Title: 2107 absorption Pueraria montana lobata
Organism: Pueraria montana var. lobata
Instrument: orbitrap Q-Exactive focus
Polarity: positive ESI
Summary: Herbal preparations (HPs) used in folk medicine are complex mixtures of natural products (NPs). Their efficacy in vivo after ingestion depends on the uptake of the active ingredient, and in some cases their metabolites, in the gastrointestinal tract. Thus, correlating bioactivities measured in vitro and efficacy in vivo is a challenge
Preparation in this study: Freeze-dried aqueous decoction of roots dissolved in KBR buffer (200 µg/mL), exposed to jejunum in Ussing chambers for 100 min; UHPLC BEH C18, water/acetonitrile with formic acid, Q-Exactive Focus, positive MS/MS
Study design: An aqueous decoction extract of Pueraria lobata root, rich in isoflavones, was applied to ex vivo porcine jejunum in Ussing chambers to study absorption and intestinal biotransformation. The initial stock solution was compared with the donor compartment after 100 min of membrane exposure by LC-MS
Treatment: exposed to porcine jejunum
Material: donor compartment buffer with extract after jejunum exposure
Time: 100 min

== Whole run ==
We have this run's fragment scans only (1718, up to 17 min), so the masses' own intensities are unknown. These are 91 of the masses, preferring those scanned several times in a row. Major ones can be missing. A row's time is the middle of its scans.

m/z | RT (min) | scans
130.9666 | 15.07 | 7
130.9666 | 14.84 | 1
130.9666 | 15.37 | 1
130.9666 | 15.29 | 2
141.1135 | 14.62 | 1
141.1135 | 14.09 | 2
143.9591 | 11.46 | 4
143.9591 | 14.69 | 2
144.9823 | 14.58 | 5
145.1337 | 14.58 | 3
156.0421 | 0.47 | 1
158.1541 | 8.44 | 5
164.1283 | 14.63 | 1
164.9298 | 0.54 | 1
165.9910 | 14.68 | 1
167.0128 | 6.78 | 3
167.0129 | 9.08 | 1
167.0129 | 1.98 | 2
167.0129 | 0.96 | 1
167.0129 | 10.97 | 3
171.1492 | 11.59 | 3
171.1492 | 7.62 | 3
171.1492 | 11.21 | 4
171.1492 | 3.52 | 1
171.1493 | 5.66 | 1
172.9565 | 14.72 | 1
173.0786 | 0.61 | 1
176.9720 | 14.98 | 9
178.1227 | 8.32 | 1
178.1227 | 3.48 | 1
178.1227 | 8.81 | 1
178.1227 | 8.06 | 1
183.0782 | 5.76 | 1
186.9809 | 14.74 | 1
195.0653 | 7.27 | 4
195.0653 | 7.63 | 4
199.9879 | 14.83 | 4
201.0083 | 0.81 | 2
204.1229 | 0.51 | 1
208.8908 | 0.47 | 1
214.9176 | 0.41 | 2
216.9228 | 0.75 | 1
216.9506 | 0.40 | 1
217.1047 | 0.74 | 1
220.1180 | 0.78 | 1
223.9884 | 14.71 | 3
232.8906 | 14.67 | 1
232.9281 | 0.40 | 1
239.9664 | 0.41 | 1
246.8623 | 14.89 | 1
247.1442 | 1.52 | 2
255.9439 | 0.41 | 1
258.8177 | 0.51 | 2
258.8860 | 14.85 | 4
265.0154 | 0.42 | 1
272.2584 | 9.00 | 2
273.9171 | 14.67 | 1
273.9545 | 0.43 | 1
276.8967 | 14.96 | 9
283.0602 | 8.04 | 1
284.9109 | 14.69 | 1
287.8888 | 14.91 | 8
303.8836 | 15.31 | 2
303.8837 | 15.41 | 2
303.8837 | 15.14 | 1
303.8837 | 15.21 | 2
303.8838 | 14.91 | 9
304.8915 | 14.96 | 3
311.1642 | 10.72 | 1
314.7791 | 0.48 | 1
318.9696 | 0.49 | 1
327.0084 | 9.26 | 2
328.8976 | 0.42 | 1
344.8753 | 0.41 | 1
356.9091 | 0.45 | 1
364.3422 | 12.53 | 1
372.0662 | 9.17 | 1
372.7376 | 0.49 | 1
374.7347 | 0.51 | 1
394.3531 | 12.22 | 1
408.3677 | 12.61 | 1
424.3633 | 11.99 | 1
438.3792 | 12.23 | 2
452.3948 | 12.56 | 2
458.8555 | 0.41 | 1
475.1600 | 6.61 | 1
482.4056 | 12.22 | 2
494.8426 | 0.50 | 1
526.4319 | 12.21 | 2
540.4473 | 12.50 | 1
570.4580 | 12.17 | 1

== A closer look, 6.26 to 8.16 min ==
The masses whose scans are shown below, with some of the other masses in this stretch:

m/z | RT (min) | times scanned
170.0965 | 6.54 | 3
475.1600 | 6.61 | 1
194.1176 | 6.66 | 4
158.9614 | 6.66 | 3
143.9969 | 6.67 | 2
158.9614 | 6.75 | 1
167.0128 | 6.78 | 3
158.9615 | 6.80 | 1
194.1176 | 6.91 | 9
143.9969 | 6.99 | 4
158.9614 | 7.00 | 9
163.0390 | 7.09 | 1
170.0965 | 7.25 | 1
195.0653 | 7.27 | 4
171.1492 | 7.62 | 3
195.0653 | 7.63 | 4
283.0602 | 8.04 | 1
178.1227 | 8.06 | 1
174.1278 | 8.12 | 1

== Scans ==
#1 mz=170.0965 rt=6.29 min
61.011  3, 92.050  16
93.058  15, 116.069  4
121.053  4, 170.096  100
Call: Composition C12H12N+; not identified further. Estimated probability 1.00. Class: Benzene and substituted derivatives.
Peaks:
- 92.050 C6H6N+
- 93.058 C6H7N+•
- 170.096 C12H12N+ precursor

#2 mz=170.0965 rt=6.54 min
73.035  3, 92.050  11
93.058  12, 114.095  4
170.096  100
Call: Composition C12H12N+; not identified further. Estimated probability 1.00. Class: Benzene and substituted derivatives.
Peaks:
- 92.050 C6H6N+
- 93.058 C6H7N+•
- 170.096 C12H12N+ precursor

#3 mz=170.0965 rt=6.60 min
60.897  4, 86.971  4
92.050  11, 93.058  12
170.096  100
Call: Composition C12H12N+; not identified further. Estimated probability 1.00. Class: Benzene and substituted derivatives.
Peaks:
- 92.050 C6H6N+
- 93.058 C6H7N+•
- 170.096 C12H12N+ precursor

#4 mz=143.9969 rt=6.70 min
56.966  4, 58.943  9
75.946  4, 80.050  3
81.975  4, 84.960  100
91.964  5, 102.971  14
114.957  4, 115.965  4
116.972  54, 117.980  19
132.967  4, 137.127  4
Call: Likely inorganic or metal-containing ion. Estimated probability 0.80.

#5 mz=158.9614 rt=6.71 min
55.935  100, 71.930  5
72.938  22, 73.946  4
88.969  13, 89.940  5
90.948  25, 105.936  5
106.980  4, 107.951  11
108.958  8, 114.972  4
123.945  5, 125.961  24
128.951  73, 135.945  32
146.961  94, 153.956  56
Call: Likely salt cluster ion. Estimated probability 0.80.

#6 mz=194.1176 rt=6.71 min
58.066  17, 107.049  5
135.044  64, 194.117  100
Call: Tentatively (4-carboxyphenyl)methyl-trimethylazanium, C[N+](C)(C)Cc1ccc(C(=O)O)cc1 (C11H16NO2, [M]+). Estimated probability 0.58.
Peaks:
- 58.066 C3H8N+
- 107.049 C7H7O+
- 135.044 C8H7O2+
- 194.117 C11H16NO2+ precursor
Candidates for C11H16NO2 [M]+, with the chance of each:
- (4-carboxyphenyl)methyl-trimethylazanium, C[N+](C)(C)Cc1ccc(C(=O)O)cc1 (0.58)
- (3-carboxyphenyl)methyl-trimethylazanium, C[N+](C)(C)Cc1cccc(C(=O)O)c1 (0.06)
- other (0.36)

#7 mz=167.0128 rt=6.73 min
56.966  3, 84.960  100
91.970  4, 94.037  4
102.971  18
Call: Likely inorganic or metal-containing ion. Estimated probability 0.65.

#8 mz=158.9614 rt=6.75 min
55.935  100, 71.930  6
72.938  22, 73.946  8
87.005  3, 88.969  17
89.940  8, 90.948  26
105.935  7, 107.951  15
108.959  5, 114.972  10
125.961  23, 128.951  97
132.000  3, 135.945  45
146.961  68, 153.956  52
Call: Likely salt cluster ion. Estimated probability 0.80.

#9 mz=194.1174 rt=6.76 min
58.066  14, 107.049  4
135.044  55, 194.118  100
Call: Tentatively (4-carboxyphenyl)methyl-trimethylazanium, C[N+](C)(C)Cc1ccc(C(=O)O)cc1 (C11H16NO2, [M]+). Estimated probability 0.58.
Peaks:
- 58.066 C3H8N+
- 107.049 C7H7O+
- 135.044 C8H7O2+
- 194.118 C11H16NO2+ precursor
Candidates for C11H16NO2 [M]+, with the chance of each:
- (4-carboxyphenyl)methyl-trimethylazanium, C[N+](C)(C)Cc1ccc(C(=O)O)cc1 (0.58)
- (3-carboxyphenyl)methyl-trimethylazanium, C[N+](C)(C)Cc1cccc(C(=O)O)c1 (0.06)
- other (0.36)

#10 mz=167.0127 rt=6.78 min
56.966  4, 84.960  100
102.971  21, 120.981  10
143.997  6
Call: Reads as calcium adduct ion (CaC5H7N2O2+). Estimated probability 0.89.

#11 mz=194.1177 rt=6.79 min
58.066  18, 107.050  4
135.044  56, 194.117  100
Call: Tentatively (4-carboxyphenyl)methyl-trimethylazanium, C[N+](C)(C)Cc1ccc(C(=O)O)cc1 (C11H16NO2, [M]+). Estimated probability 0.58.
Peaks:
- 58.066 C3H8N+
- 107.050 C7H7O+
- 135.044 C8H7O2+
- 194.117 C11H16NO2+ precursor
Candidates for C11H16NO2 [M]+, with the chance of each:
- (4-carboxyphenyl)methyl-trimethylazanium, C[N+](C)(C)Cc1ccc(C(=O)O)cc1 (0.58)
- (3-carboxyphenyl)methyl-trimethylazanium, C[N+](C)(C)Cc1cccc(C(=O)O)c1 (0.06)
- other (0.36)

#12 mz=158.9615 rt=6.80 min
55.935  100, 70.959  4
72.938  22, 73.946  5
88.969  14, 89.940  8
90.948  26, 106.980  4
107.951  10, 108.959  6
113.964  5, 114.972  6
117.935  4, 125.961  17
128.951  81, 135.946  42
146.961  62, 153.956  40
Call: Likely salt cluster ion. Estimated probability 0.80.

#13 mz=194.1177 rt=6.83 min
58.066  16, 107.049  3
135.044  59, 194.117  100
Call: Tentatively (4-carboxyphenyl)methyl-trimethylazanium, C[N+](C)(C)Cc1ccc(C(=O)O)cc1 (C11H16NO2, [M]+). Estimated probability 0.58.
Peaks:
- 58.066 C3H8N+
- 107.049 C7H7O+
- 135.044 C8H7O2+
- 194.117 C11H16NO2+ precursor
Candidates for C11H16NO2 [M]+, with the chance of each:
- (4-carboxyphenyl)methyl-trimethylazanium, C[N+](C)(C)Cc1ccc(C(=O)O)cc1 (0.58)
- (3-carboxyphenyl)methyl-trimethylazanium, C[N+](C)(C)Cc1cccc(C(=O)O)c1 (0.06)
- other (0.36)

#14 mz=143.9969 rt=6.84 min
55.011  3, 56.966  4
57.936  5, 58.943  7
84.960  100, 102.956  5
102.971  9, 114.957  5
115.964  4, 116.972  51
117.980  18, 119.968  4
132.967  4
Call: Likely inorganic or metal-containing ion. Estimated probability 0.80.

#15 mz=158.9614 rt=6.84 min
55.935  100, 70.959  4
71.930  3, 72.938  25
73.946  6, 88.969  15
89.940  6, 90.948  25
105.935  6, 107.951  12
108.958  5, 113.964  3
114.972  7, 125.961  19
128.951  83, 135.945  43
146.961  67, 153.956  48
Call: Likely salt cluster ion. Estimated probability 0.80.

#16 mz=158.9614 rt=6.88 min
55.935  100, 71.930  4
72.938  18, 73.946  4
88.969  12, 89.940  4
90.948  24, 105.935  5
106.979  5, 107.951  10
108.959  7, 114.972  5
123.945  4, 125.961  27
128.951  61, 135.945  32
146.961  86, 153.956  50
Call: Likely salt cluster ion. Estimated probability 0.80.

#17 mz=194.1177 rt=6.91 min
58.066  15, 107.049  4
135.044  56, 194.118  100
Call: Tentatively (4-carboxyphenyl)methyl-trimethylazanium, C[N+](C)(C)Cc1ccc(C(=O)O)cc1 (C11H16NO2, [M]+). Estimated probability 0.58.
Peaks:
- 58.066 C3H8N+
- 107.049 C7H7O+
- 135.044 C8H7O2+
- 194.118 C11H16NO2+ precursor
Candidates for C11H16NO2 [M]+, with the chance of each:
- (4-carboxyphenyl)methyl-trimethylazanium, C[N+](C)(C)Cc1ccc(C(=O)O)cc1 (0.58)
- (3-carboxyphenyl)methyl-trimethylazanium, C[N+](C)(C)Cc1cccc(C(=O)O)c1 (0.06)
- other (0.36)

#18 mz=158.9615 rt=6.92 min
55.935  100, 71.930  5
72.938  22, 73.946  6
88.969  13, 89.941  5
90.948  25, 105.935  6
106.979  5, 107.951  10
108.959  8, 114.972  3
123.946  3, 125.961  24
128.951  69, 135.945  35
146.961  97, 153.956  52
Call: Likely salt cluster ion. Estimated probability 0.80.

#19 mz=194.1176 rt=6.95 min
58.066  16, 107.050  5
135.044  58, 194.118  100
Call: Tentatively (4-carboxyphenyl)methyl-trimethylazanium, C[N+](C)(C)Cc1ccc(C(=O)O)cc1 (C11H16NO2, [M]+). Estimated probability 0.58.
Peaks:
- 58.066 C3H8N+
- 107.050 C7H7O+
- 135.044 C8H7O2+
- 194.118 C11H16NO2+ precursor
Candidates for C11H16NO2 [M]+, with the chance of each:
- (4-carboxyphenyl)methyl-trimethylazanium, C[N+](C)(C)Cc1ccc(C(=O)O)cc1 (0.58)
- (3-carboxyphenyl)methyl-trimethylazanium, C[N+](C)(C)Cc1cccc(C(=O)O)c1 (0.06)
- other (0.36)

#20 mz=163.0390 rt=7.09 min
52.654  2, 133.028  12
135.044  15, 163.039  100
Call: Composition C9H7O3+; not identified further. Estimated probability 0.97.
Peaks:
- 133.028 C8H5O2+
- 135.044 C8H7O2+
- 163.039 C9H7O3+ precursor

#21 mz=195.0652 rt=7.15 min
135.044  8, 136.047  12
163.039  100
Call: C10H11O4+; most likely C10H10O4 as [M+H]+. No structure assigned. Estimated probability 0.98.
Peaks:
- 135.044 C8H7O2+
- 163.039 C9H7O3+

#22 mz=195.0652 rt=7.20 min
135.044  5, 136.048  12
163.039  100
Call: C10H11O4+; most likely C10H10O4 as [M+H]+. No structure assigned. Estimated probability 0.98.
Peaks:
- 135.044 C8H7O2+
- 163.039 C9H7O3+

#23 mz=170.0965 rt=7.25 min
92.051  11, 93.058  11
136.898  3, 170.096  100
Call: Composition C12H12N+; not identified further. Estimated probability 0.92.
Peaks:
- 92.051 C6H6N+
- 93.058 C6H7N+•
- 170.096 C12H12N+ precursor

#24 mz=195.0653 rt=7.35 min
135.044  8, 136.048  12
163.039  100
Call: C10H11O4+; most likely C10H10O4 as [M+H]+. No structure assigned. Estimated probability 0.98.
Peaks:
- 135.044 C8H7O2+
- 163.039 C9H7O3+

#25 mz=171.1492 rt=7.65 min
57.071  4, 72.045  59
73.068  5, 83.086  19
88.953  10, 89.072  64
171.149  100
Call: C9H19N2O+; most likely C9H18N2O as [M+H]+. No structure assigned. Estimated probability 0.89.
Peaks:
- 57.071 C4H9+
- 72.045 C3H6NO+
- 83.086 C6H11+
- 89.072 C3H9N2O+
- 171.149 C9H19N2O+ precursor
Candidates for C9H18N2O [M+H]+, with the chance of each:
- 3-Cyclohexyl-1,1-dimethylurea, CN(C)C(=O)NC1CCCCC1 (0.28)
- other (0.72)

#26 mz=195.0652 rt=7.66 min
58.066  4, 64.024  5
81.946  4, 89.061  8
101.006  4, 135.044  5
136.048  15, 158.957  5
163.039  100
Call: C10H11O4+; most likely C10H10O4 as [M+H]+. No structure assigned. Estimated probability 0.96.
Peaks:
- 135.044 C8H7O2+
- 163.039 C9H7O3+

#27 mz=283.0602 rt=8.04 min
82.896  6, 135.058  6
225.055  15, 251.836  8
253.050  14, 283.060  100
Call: Tentatively Pseudobaptigenin, O=c1c(-c2ccc3c(c2)OCO3)coc2cc(O)ccc12 or a related isomer (C16H10O5, [M+H]+). Estimated probability 0.62. Class: Isoflavonoids.
Peaks:
- 225.055 C14H9O3+
- 253.050 C15H9O4+
- 283.060 C16H11O5+ precursor
Candidates for C16H10O5 [M+H]+, with the chance of each:
- Pseudobaptigenin, O=c1c(-c2ccc3c(c2)OCO3)coc2cc(O)ccc12 (0.36)
- Dehydromaackiain, Oc1ccc2c(c1)OCc1c-2oc2cc3c(cc12)OCO3 (0.03)
- other (0.61)

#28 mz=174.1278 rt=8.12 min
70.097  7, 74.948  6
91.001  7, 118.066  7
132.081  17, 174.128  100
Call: C12H16N+; most likely C12H15N as [M+H]+. No structure assigned. Estimated probability 0.90.
Peaks:
- 118.066 C8H8N+
- 132.081 C9H10N+
- 174.128 C12H16N+ precursor
Candidates for C12H15N [M+H]+, with the chance of each:
- 1-Butyl-1H-indole, CCCCn1ccc2ccccc21 (0.14)
- other (0.86)

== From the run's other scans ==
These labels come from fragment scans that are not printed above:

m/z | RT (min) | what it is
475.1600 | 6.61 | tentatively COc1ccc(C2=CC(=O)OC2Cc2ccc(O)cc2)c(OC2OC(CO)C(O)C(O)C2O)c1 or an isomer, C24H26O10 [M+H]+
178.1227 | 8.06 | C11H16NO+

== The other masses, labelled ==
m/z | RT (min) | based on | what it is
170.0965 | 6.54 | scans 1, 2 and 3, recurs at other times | C12H12N+ (perhaps background, or a peak's tail)
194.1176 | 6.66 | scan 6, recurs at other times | tentatively (4-carboxyphenyl)methyl-trimethylazanium, C11H16NO2 [M]+, usually a lab contaminant (perhaps background, or a peak's tail)
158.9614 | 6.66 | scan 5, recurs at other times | probably a salt cluster ion (perhaps background, or a peak's tail)
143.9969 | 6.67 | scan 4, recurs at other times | probably an inorganic or metal-containing ion (perhaps background, or a peak's tail)
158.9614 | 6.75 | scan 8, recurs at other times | probably a salt cluster ion (perhaps background, or a peak's tail)
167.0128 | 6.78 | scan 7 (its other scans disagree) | probably an inorganic or metal-containing ion
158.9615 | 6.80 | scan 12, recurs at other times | probably a salt cluster ion (perhaps background, or a peak's tail)
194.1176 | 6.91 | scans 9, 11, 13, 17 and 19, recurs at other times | tentatively (4-carboxyphenyl)methyl-trimethylazanium, C11H16NO2 [M]+, usually a lab contaminant (perhaps background, or a peak's tail)
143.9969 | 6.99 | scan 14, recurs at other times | probably an inorganic or metal-containing ion (perhaps background, or a peak's tail)
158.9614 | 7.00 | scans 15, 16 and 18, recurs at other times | probably a salt cluster ion (perhaps background, or a peak's tail)
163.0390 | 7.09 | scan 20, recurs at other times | C9H7O3+ (perhaps background, or a peak's tail)
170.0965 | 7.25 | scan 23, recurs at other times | C12H12N+ (perhaps background, or a peak's tail)
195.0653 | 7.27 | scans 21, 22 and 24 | probably C10H10O4 [M+H]+
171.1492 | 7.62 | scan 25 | probably C9H18N2O [M+H]+
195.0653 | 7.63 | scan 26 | probably C10H10O4 [M+H]+
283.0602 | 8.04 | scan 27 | tentatively Pseudobaptigenin or an isomer, C16H10O5 [M+H]+
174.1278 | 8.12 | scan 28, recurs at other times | probably C12H15N [M+H]+ (perhaps background, or a peak's tail)